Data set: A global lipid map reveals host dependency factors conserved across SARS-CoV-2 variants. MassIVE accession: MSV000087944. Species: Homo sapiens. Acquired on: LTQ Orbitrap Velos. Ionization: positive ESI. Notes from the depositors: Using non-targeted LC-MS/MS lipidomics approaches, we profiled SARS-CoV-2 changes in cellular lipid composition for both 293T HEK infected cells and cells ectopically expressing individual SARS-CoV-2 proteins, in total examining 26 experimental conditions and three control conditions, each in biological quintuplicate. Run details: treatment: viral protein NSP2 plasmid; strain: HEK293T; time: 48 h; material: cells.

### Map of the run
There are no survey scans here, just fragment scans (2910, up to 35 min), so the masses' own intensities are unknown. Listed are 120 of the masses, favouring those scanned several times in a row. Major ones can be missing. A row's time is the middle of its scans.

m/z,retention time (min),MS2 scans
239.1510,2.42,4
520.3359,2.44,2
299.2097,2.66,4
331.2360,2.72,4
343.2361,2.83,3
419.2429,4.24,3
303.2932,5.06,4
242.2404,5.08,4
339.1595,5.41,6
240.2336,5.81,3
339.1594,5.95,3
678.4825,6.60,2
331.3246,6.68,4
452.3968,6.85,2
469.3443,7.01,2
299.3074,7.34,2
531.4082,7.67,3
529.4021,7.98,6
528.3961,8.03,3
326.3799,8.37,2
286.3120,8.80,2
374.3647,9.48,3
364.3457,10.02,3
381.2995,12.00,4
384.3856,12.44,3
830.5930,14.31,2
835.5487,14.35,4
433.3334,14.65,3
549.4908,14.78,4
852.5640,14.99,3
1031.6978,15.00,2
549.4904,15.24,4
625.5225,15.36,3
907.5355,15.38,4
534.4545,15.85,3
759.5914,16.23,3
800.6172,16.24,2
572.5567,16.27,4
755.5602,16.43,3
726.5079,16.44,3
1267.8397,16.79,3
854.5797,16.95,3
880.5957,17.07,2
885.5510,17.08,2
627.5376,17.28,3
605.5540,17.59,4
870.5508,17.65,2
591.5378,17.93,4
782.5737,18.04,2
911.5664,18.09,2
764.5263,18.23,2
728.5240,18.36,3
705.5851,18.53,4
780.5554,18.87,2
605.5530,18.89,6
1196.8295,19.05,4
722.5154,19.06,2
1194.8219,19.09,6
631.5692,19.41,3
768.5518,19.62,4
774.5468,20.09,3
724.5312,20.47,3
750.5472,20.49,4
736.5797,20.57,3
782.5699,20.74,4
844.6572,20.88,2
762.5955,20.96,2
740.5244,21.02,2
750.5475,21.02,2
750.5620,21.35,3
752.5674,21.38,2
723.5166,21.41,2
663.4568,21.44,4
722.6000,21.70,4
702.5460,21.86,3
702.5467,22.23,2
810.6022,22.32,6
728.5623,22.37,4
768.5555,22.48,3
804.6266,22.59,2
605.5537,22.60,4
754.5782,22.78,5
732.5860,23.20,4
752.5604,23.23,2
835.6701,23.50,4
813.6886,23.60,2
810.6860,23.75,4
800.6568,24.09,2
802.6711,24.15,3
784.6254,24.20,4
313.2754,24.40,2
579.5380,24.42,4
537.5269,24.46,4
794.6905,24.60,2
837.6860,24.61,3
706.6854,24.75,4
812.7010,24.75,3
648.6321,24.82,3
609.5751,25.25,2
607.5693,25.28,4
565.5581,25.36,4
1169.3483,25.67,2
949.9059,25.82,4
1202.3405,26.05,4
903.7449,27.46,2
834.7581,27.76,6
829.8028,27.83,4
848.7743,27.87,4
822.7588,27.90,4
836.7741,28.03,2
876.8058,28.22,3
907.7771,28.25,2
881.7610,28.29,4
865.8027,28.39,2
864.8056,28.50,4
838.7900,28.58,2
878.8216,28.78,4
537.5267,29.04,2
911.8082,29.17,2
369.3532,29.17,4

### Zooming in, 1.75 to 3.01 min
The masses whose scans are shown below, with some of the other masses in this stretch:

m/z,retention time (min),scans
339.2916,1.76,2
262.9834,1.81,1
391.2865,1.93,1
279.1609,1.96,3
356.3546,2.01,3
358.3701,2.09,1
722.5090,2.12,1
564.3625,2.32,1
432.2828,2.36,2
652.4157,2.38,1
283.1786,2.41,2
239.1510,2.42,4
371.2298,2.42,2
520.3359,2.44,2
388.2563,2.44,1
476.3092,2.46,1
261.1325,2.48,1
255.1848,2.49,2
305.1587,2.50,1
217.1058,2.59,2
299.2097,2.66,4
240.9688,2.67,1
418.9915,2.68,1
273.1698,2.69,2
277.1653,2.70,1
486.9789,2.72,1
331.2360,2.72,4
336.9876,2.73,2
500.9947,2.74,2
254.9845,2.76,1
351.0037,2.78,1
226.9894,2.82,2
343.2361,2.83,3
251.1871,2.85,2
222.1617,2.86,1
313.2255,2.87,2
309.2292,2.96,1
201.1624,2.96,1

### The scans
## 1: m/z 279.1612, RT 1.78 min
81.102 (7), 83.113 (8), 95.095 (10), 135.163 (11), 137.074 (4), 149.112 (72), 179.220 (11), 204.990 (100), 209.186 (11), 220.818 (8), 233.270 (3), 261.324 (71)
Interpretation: Best ion formula, uncertain: C16H23O4+. This scan alone may not settle the call. Much of the strong signal is not assigned to this ion.

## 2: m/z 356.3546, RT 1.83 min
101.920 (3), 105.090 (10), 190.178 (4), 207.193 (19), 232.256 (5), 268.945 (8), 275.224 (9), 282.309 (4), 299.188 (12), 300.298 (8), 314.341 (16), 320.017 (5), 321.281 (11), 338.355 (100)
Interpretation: Best ion formula, uncertain: C22H46NO2+. Much of the strong signal is not assigned to this ion.

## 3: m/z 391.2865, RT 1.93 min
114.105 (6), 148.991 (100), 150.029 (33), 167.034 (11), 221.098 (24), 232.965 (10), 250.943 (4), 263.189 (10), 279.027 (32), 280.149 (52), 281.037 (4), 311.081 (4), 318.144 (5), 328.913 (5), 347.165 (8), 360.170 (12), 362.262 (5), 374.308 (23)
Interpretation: Best ion formula, uncertain: C24H39O4+. This scan alone may not settle the call. Much of the strong signal is not assigned to this ion.

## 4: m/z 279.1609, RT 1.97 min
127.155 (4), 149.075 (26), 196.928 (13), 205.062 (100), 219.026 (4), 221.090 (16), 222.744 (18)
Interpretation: Best ion formula, uncertain: C16H23O4+. This scan alone may not settle the call. Much of the strong signal is not assigned to this ion.

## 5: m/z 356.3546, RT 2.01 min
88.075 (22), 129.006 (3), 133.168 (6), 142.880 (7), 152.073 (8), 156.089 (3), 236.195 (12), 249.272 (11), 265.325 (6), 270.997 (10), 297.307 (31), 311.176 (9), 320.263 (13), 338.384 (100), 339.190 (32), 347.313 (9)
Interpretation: Best ion formula, uncertain: C22H46NO2+. Much of the strong signal is not assigned to this ion.

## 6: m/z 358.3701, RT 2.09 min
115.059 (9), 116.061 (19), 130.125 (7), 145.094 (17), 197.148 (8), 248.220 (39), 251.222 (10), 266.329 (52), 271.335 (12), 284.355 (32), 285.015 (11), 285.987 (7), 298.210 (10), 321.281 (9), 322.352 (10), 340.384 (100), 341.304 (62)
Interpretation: Best ion formula, uncertain: C22H48NO2+. Much of the strong signal is not assigned to this ion.

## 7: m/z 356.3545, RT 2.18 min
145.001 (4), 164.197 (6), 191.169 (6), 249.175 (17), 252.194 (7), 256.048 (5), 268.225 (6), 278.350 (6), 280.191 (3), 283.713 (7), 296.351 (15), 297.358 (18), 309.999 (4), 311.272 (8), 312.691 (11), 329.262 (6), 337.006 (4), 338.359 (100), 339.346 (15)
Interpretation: Best ion formula, uncertain: C22H46NO2+. Much of the strong signal is not assigned to this ion.

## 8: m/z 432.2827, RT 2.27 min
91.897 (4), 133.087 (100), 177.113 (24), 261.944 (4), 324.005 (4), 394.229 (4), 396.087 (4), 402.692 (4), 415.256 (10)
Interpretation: Likely Nonaethylene glycol, OCCOCCOCCOCCOCCOCCOCCOCCOCCO (C18H38O10, [M+NH4]+). Estimated probability 0.90.
Peak assignments: 133.087: C6H13O3+ (*CCOCCOCCO) | 177.113: C8H17O4+ (*CCOCCOCCOCCO) | 415.256: C18H39O10+ (loss of NH3)
Ranked candidates for C18H38O10 [M+NH4]+: Nonaethylene glycol, OCCOCCOCCOCCOCCOCCOCCOCCOCCO 0.90 | none of these 0.10

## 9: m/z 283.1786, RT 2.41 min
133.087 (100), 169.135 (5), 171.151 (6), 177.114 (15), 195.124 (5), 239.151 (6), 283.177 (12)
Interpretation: Low-mass fragments fit 171.151 C9H19N2O+, 133.087 C6H13O3+. Often a marker: 133.087 (polyethylene glycol unit); isomers are possible.

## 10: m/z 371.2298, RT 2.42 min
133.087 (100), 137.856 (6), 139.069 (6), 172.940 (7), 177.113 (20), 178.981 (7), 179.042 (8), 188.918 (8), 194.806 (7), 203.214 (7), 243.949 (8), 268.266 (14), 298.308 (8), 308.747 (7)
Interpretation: Best ion formula, uncertain: C16H35O9+. Estimated probability 0.81.
Peak assignments: 133.087: C6H13O3+ | 177.113: C8H17O4+

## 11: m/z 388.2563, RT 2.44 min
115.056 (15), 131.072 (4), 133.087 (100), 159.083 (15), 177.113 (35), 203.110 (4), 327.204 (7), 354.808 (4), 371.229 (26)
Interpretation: Likely Octaethylene glycol, OCCOCCOCCOCCOCCOCCOCCOCCO (C16H34O9, [M+NH4]+). Estimated probability 0.89. Likely class: Organooxygen compounds.
Peak assignments: 131.072: C6H11O3+ | 133.087: C6H13O3+ (*CCOCCOCCO) | 177.113: C8H17O4+ (*CCOCCOCCOCCO) | 327.204: C14H31O8+ (*OCCOCCOCCOCCOCCOCCOCCO) | 371.229: C16H35O9+ (loss of NH3)
Ranked candidates for C16H34O9 [M+NH4]+: Octaethylene glycol, OCCOCCOCCOCCOCCOCCOCCOCCO 0.89 | none of these 0.11

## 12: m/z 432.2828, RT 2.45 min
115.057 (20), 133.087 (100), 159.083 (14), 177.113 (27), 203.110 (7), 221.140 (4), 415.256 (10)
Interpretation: Likely Nonaethylene glycol, OCCOCCOCCOCCOCCOCCOCCOCCOCCO (C18H38O10, [M+NH4]+). Estimated probability 0.89.
Peak assignments: 133.087: C6H13O3+ (*CCOCCOCCO) | 177.113: C8H17O4+ (*CCOCCOCCOCCO) | 221.140: C10H21O5+ (*CCOCCOCCOCCOCCO) | 415.256: C18H39O10+ (loss of NH3)
Ranked candidates for C18H38O10 [M+NH4]+: Nonaethylene glycol, OCCOCCOCCOCCOCCOCCOCCOCCOCCO 0.89 | none of these 0.11

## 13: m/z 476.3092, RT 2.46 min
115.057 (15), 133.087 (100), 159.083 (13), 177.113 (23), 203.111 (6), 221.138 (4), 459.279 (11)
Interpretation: Likely decaethylene glycol, OCCOCCOCCOCCOCCOCCOCCOCCOCCOCCO (C20H42O11, [M+NH4]+). This scan alone may not settle the call. Estimated probability 0.72.
Peak assignments: 133.087: C6H13O3+ (*CCOCCOCCO) | 177.113: C8H17O4+ (*CCOCCOCCOCCO)
Ranked candidates for C20H42O11 [M+NH4]+: decaethylene glycol, OCCOCCOCCOCCOCCOCCOCCOCCOCCOCCO 0.72 | none of these 0.28

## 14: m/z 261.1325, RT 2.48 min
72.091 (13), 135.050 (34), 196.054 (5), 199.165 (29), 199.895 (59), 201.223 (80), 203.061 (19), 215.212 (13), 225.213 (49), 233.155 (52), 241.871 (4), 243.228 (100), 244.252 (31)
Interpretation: Best ion formula, uncertain: C10H22NaO6+. This scan alone may not settle the call. Much of the strong signal is not assigned to this ion.

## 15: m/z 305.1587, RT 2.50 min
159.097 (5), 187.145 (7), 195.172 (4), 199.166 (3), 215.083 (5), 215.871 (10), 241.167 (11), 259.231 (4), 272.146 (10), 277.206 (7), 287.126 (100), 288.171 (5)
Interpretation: Best ion formula, uncertain: C12H26NaO7+. Another ion of the same compound would help confirm this. Much of the strong signal is not assigned to this ion.

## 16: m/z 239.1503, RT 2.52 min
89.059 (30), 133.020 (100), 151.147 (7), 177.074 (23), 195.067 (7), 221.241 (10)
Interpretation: Ion formula C10H23O6+; adduct and structure open. This scan alone may not settle the call. Much of the strong signal is not assigned to this ion.

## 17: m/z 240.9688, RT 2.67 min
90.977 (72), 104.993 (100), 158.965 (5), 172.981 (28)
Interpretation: Likely salt cluster ion: C4H5O6Na4+. Estimated probability 0.97.

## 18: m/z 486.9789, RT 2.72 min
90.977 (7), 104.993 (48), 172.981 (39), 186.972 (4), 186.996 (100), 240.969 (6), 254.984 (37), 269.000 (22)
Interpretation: Likely salt cluster ion: C10H12O10F3Na6+. Estimated probability 0.77.

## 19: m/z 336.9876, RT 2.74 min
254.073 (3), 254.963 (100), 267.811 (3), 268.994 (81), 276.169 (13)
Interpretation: Likely inorganic or metal-containing ion. This scan alone may not settle the call. Estimated probability 0.78.

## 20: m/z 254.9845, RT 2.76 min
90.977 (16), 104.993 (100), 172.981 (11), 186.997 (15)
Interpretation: Likely salt cluster ion: C5H7O6Na4+. Estimated probability 0.97.

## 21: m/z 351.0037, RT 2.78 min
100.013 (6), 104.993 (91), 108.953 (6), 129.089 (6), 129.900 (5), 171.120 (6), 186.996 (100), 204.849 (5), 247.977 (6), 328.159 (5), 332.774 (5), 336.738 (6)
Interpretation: Likely salt cluster ion: C8H12O8Na5+. Estimated probability 0.97.

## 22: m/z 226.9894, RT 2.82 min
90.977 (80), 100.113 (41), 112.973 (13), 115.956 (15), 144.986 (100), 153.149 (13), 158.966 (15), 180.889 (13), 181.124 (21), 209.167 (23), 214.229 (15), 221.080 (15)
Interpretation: Likely salt cluster ion: C4H7O5Na4+. Estimated probability 0.97.

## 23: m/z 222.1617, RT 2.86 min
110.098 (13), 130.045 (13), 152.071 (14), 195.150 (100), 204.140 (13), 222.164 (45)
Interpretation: Best ion formula, uncertain: C12H20N3O+. This scan alone may not settle the call. Estimated probability 0.66.
Peak assignments: 110.098: C7H12N+ | 195.150: C11H19N2O+ (loss of HCN)

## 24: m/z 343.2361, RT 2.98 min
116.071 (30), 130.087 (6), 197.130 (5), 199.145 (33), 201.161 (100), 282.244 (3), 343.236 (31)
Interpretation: Low-mass fragments fit 130.087 C6H12NO2+, 116.071 C5H10NO2+. Ranked ion formulas (unconfirmed): C16H31N4O4+ 0.13.

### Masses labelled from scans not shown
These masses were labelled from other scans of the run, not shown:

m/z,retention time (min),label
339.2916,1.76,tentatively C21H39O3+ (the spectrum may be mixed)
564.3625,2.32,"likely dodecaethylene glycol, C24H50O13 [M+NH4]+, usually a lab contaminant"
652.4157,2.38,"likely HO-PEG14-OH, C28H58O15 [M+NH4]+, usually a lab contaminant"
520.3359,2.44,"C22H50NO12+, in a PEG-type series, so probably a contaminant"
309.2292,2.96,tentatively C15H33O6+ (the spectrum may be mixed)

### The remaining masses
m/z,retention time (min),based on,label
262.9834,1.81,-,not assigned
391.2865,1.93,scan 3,tentatively C24H39O4+ (the spectrum may be mixed)
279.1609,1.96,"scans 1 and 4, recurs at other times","tentatively C16H23O4+ (the spectrum may be mixed) (perhaps background, or a peak's tail)"
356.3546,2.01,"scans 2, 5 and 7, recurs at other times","tentatively C22H46NO2+ (the spectrum may be mixed) (perhaps background, or a peak's tail)"
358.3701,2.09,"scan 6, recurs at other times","tentatively C22H48NO2+ (the spectrum may be mixed) (perhaps background, or a peak's tail)"
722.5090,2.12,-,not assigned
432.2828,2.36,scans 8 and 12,"likely Nonaethylene glycol, C18H38O10 [M+NH4]+, usually a lab contaminant"
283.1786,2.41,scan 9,not assigned
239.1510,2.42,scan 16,probably C10H23O6+ (the spectrum may be mixed)
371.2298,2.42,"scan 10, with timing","probably [M+H]+ of the molecule that gives 388.2563 (likely Octaethylene glycol), usually a lab contaminant"
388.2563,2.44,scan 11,"likely Octaethylene glycol, C16H34O9 [M+NH4]+, usually a lab contaminant"
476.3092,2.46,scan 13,"likely decaethylene glycol, C20H42O11 [M+NH4]+, usually a lab contaminant"
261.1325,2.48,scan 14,tentatively C10H22NaO6+ (the spectrum may be mixed)
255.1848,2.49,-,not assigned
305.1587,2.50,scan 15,tentatively C12H26NaO7+ (the spectrum may be mixed)
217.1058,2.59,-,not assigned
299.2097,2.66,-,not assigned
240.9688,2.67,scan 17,probably a salt cluster ion
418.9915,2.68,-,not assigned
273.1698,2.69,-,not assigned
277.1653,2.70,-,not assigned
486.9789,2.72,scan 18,probably a salt cluster ion
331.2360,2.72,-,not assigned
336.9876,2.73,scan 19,probably an inorganic or metal-containing ion
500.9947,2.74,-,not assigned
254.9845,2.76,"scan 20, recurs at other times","probably a salt cluster ion (perhaps background, or a peak's tail)"
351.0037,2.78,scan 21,probably a salt cluster ion
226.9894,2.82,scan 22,probably a salt cluster ion
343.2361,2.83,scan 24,not assigned
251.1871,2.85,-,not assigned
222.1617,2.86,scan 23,tentatively C12H20N3O+
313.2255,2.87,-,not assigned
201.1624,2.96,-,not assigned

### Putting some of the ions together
- At 2.44 min, 2 masses probably come from one molecule, likely Octaethylene glycol (C16H34O9), usually a lab contaminant: 388.2563 [M+NH4]+ and 371.2298 [M+H]+.